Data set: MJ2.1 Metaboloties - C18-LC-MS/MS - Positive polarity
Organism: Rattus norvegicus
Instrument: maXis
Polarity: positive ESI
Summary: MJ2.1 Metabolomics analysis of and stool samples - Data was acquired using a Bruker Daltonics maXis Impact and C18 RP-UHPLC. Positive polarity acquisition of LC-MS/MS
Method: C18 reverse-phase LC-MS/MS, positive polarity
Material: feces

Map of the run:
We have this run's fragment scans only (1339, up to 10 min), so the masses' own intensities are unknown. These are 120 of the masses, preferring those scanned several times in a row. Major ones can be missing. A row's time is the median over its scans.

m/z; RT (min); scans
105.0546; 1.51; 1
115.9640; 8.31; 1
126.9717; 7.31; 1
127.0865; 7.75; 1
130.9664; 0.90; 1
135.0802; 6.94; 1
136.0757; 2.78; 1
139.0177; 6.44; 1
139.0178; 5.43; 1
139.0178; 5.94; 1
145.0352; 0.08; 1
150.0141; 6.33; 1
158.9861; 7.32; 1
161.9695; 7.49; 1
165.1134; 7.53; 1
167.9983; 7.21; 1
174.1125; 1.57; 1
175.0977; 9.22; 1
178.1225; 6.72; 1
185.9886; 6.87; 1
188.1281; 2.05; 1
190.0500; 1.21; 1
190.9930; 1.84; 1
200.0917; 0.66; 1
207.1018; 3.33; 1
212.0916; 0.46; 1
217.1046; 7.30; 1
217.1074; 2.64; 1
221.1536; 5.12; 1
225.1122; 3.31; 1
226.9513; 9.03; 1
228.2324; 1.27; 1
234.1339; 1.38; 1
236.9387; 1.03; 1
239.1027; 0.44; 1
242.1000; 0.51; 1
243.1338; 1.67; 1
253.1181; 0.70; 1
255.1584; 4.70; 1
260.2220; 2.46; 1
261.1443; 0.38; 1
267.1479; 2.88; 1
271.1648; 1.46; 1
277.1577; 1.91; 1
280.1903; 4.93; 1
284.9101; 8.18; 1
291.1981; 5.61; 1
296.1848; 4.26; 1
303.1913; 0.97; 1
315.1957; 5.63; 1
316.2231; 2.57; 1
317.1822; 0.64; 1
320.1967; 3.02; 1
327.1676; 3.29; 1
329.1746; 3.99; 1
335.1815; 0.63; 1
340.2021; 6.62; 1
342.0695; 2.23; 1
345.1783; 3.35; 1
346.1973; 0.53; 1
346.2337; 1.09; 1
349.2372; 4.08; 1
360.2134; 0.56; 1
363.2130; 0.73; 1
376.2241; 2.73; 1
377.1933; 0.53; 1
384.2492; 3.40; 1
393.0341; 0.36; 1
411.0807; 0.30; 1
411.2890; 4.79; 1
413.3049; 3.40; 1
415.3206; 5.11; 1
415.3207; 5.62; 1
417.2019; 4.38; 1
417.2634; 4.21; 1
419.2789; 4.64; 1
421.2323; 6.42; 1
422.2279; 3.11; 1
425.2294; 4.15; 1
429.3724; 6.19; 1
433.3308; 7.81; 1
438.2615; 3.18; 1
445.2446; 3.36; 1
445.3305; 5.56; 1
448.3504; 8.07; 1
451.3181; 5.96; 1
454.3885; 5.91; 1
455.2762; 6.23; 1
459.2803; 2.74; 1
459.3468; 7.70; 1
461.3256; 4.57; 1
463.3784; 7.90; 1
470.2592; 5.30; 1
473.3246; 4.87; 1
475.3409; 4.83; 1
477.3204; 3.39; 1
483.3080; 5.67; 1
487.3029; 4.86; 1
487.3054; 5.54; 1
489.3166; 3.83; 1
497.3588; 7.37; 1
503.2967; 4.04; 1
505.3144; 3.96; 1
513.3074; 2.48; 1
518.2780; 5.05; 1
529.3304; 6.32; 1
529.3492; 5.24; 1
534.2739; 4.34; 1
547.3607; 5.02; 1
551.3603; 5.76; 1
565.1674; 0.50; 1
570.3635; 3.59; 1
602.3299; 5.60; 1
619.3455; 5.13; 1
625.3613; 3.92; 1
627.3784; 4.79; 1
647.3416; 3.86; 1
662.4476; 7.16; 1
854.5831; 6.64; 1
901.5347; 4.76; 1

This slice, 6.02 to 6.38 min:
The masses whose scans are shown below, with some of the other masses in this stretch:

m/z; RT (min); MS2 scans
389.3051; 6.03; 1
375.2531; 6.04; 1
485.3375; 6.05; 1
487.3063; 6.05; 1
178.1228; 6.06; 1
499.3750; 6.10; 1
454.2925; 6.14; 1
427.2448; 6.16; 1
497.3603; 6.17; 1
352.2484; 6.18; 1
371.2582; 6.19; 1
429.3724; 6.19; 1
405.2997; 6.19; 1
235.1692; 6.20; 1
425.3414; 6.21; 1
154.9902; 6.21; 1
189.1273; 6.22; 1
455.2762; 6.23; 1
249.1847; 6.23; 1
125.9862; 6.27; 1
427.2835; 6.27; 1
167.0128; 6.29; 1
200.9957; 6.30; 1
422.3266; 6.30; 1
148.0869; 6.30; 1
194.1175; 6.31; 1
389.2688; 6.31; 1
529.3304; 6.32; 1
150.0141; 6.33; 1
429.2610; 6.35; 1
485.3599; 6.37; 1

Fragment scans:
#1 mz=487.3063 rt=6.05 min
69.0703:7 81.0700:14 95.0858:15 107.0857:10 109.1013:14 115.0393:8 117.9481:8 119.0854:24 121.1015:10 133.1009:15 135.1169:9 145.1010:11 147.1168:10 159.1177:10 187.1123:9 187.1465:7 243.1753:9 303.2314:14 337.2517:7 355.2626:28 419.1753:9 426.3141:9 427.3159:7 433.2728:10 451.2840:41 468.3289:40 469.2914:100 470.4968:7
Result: Ion formula C29H43O6+; adduct and structure open. Confidence 0.98. Class: Steroids and steroid derivatives.
Fragment ions: 451.2840: C29H39O4+ (2 H2O lost); 433.2728: C29H37O3+ (3 H2O lost); 355.2626: C24H35O2+; 337.2517: C24H33O+; 303.2314: C20H31O2+; 243.1753: C17H23O+; 187.1123: C13H15O+; 159.1177: C12H15+; 147.1168: C11H15+; 145.1010: C11H13+; 135.1169: C10H15+; 133.1009: C10H13+; 121.1015: C9H13+; 119.0854: C9H11+; 115.0393: C5H7O3+; 109.1013: C8H13+; 107.0857: C8H11+; 95.0858: C7H11+; 81.0700: C6H9+; 69.0703: C5H9+

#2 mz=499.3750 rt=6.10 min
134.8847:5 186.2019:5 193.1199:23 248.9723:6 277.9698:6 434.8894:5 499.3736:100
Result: Ion formula probably C30H52NaO4+.

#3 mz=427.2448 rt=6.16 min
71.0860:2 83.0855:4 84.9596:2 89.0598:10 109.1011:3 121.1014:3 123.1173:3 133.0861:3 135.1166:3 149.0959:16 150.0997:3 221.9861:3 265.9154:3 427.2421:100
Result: By mass alone: 149.0959 C10H13O+, 135.1166 C10H15+, 133.0861 C6H13O3+, 123.1173 C9H15+, 121.1014 C9H13+, 109.1011 C8H13+, 89.0598 C4H9O2+, 83.0855 C6H11+, 71.0860 C5H11+. Formula candidates: C21H35N2O7+, score 0.16. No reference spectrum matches.

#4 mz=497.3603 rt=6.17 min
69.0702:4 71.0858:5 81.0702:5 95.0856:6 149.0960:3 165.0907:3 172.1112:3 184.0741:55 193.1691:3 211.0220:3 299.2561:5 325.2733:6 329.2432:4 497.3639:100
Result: By mass alone: 149.0960 C10H13O+, 95.0856 C7H11+, 81.0702 C6H9+, 71.0858 C5H11+, 69.0702 C5H9+. Formula: undetermined. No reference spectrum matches.

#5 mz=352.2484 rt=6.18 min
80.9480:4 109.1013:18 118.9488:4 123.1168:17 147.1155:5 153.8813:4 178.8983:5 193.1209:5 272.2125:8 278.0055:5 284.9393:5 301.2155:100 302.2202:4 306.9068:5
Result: Ion formula probably C20H34NO4+. This scan alone may not settle the call.

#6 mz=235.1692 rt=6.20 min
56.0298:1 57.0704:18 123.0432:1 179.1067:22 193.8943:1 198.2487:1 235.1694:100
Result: Likely 3,5-Ditert-butyl-4-hydroxybenzaldehyde, CC(C)(C)c1cc(C=O)cc(C(C)(C)C)c1O (C15H22O2, [M+H]+). Confidence 0.79.
Fragment ions: 235.1694: precursor; 179.1067: C11H15O2+ (C4H8 lost); 123.0432: C7H7O2+; 57.0704: C4H9+
Possible structures for C15H22O2 [M+H]+ (probability): 3,5-Ditert-butyl-4-hydroxybenzaldehyde, CC(C)(C)c1cc(C=O)cc(C(C)(C)C)c1O 0.79; 3,5-Di-tert-butylsalicylaldehyde, CC(C)(C)c1cc(C=O)c(O)c(C(C)(C)C)c1 0.06; not listed 0.15

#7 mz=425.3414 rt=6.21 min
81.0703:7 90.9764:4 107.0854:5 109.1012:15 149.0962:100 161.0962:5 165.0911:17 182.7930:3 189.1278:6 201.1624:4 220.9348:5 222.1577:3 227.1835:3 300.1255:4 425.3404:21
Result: C29H45O2+; most likely C29H44O2 as [M+H]+. No structure assigned. Confidence 0.84. Class: Prenol lipids.
Fragment ions: 425.3404: precursor; 189.1278: C13H17O+; 165.0911: C10H13O2+; 161.0962: C11H13O+; 149.0962: C10H13O+; 109.1012: C8H13+; 107.0854: C8H11+; 81.0703: C6H9+
Possible structures for C29H44O2 [M+H]+ (probability): alpha-Tocotrienol, CC(C)=CCCC(C)=CCCC(C)=CCCC1(C)CCc2c(C)c(O)c(C)c(C)c2O1 0.50; CC(=CCCC(C)=CCCC(C)=CCCC1(C)CCc2c(C)cc(C)c(C)c2O1)CO (in silico) 0.04; not listed 0.46

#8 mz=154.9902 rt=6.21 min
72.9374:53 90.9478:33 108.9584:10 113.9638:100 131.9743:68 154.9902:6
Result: Reads as inorganic or metal-containing ion. Confidence 0.80.

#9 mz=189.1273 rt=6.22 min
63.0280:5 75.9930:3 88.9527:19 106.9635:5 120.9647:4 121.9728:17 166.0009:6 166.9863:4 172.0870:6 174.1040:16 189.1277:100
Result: Ion formula probably C13H17O+. May be an in-source fragment.

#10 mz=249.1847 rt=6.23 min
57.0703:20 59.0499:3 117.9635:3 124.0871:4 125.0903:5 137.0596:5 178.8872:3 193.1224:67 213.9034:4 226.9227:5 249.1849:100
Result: Likely 3',5'-Bis(tert-butyl)-4'-hydroxyacetophenone, CC(=O)c1cc(C(C)(C)C)c(O)c(C(C)(C)C)c1 (C16H24O2, [M+H]+). Confidence 0.74.
Fragment ions: 249.1849: precursor; 193.1224: C12H17O2+ (C4H8 lost); 137.0596: C8H9O2+; 59.0499: C3H7O+; 57.0703: C4H9+
Possible structures for C16H24O2 [M+H]+ (probability): 3',5'-Bis(tert-butyl)-4'-hydroxyacetophenone, CC(=O)c1cc(C(C)(C)C)c(O)c(C(C)(C)C)c1 0.74; 1-(3,5-ditert-butyl-2-hydroxyphenyl)ethanone, CC(=O)c1cc(C(C)(C)C)cc(C(C)(C)C)c1O 0.03; 7-tert-butyl-2,2,8-trimethyl-3,4-dihydrochromen-6-ol, Cc1c2c(cc(O)c1C(C)(C)C)CCC(C)(C)O2 0.03; not listed 0.20

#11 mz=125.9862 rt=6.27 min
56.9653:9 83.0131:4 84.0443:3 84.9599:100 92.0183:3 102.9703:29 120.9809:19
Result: Likely calcium adduct ion: CaC3H4NO2+. Confidence 0.65.

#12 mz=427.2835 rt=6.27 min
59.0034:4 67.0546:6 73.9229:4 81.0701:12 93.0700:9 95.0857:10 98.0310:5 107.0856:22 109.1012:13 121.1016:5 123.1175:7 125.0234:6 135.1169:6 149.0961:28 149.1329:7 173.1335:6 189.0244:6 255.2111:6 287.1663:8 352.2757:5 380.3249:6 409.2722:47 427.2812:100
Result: [M+Na]+ of C25H40O4; a weak lead is COC(=O)CCC(C)C1CCC2C3CC(=O)C4CC(O)CCC4(C)C3CCC12C or something close to it. Another ion of the same compound would help confirm this. Confidence 0.54.
Fragment ions: 427.2812: precursor; 409.2722: C25H38NaO3+ (H2O lost); 352.2757: C25H36O+•; 255.2111: C19H27+; 173.1335: C13H17+; 149.1329: C11H17+; 149.0961: C10H13O+; 135.1169: C10H15+; 125.0234: C6H5O3+; 123.1175: C9H15+; 121.1016: C9H13+; 109.1012: C8H13+; 107.0856: C8H11+; 95.0857: C7H11+; 93.0700: C7H9+; 81.0701: C6H9+; 67.0546: C5H7+

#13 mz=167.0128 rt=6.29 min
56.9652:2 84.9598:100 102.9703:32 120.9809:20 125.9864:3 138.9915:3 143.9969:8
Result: Reads as inorganic or metal-containing ion. Confidence 0.80.

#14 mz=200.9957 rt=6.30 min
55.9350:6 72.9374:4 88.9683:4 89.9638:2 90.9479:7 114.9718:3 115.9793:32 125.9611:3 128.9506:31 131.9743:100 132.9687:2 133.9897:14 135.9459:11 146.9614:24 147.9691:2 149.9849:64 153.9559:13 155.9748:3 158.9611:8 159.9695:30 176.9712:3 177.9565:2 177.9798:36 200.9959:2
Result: Reads as inorganic or metal-containing ion. Confidence 0.80.

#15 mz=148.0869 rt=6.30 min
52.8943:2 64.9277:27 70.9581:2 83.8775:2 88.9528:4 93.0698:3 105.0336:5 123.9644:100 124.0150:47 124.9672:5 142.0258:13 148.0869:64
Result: Ion formula probably C8H10N3+. Another ion of the same compound would help confirm this. Some main peaks are unassigned, so the spectrum may be mixed.

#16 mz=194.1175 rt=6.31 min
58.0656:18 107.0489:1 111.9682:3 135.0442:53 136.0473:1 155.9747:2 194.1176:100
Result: Tentatively (4-carboxyphenyl)methyl-trimethylazanium, C[N+](C)(C)Cc1ccc(C(=O)O)cc1 (C11H16NO2, [M]+). Confidence 0.58.
Fragment ions: 194.1176: precursor; 135.0442: C8H7O2+ (C3H9N lost); 58.0656: C3H8N+
Possible structures for C11H16NO2 [M]+ (probability): (4-carboxyphenyl)methyl-trimethylazanium, C[N+](C)(C)Cc1ccc(C(=O)O)cc1 0.58; (3-carboxyphenyl)methyl-trimethylazanium, C[N+](C)(C)Cc1cccc(C(=O)O)c1 0.06; not listed 0.36

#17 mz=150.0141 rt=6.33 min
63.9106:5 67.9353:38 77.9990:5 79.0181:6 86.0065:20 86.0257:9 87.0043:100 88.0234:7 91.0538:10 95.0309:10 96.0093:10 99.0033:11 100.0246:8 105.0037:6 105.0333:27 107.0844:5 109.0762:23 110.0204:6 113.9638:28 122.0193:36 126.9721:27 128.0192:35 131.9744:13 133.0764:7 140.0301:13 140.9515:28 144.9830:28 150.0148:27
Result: Precursor loses CO to 122.0193. By mass alone: 79.0181 C5H3O+. Formula: undetermined. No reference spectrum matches.

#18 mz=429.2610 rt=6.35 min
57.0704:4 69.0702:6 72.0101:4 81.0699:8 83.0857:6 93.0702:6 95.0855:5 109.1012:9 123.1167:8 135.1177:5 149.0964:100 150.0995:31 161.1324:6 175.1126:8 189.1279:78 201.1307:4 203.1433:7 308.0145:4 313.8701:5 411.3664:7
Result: By mass alone: 161.1324 C12H17+, 149.0964 C10H13O+, 123.1167 C9H15+, 109.1012 C8H13+, 95.0855 C7H11+, 93.0702 C7H9+, 83.0857 C6H11+, 81.0699 C6H9+, 69.0702 C5H9+. Formula: undetermined. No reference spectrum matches.

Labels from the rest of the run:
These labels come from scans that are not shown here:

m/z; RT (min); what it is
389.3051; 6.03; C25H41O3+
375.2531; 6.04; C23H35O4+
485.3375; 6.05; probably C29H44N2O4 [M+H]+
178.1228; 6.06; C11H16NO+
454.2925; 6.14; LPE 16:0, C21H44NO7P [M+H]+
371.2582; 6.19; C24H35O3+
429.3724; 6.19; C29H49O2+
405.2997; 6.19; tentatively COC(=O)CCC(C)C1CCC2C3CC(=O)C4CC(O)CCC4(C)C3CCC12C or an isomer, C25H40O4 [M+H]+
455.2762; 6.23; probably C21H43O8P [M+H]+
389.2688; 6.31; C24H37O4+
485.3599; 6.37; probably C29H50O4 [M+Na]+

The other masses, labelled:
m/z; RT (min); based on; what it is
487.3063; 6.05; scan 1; C29H43O6+
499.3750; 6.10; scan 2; tentatively C30H52NaO4+
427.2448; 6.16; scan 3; unknown
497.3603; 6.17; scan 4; unknown
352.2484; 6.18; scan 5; tentatively C20H34NO4+
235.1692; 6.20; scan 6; likely 3,5-Ditert-butyl-4-hydroxybenzaldehyde, C15H22O2 [M+H]+, usually a lab contaminant
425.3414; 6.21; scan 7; probably C29H44O2 [M+H]+
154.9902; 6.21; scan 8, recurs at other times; probably an inorganic or metal-containing ion (perhaps background, or a peak's tail)
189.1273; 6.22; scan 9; tentatively C13H17O+
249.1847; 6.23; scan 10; likely 3',5'-Bis(tert-butyl)-4'-hydroxyacetophenone, C16H24O2 [M+H]+, usually a lab contaminant
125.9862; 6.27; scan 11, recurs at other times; probably a calcium adduct ion (perhaps background, or a peak's tail)
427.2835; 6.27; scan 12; tentatively COC(=O)CCC(C)C1CCC2C3CC(=O)C4CC(O)CCC4(C)C3CCC12C or an isomer, C25H40O4 [M+Na]+
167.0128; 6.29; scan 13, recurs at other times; probably an inorganic or metal-containing ion (perhaps background, or a peak's tail)
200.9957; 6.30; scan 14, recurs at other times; probably an inorganic or metal-containing ion (perhaps background, or a peak's tail)
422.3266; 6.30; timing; probably [M+NH4]+ of the molecule that gives 427.2835 (C25H40O4)
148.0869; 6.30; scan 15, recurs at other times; tentatively C8H10N3+ (the spectrum may be mixed) (perhaps background, or a peak's tail)
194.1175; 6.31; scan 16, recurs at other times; tentatively (4-carboxyphenyl)methyl-trimethylazanium, C11H16NO2 [M]+, usually a lab contaminant (perhaps background, or a peak's tail)
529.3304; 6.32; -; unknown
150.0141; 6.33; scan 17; unknown
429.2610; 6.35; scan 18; unknown

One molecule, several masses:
- At 6.27 min, 2 masses probably come from one molecule, tentatively COC(=O)CCC(C)C1CCC2C3CC(=O)C4CC(O)CCC4(C)C3CCC12C or an isomer (C25H40O4): 427.2835 [M+Na]+ and 422.3266 [M+NH4]+.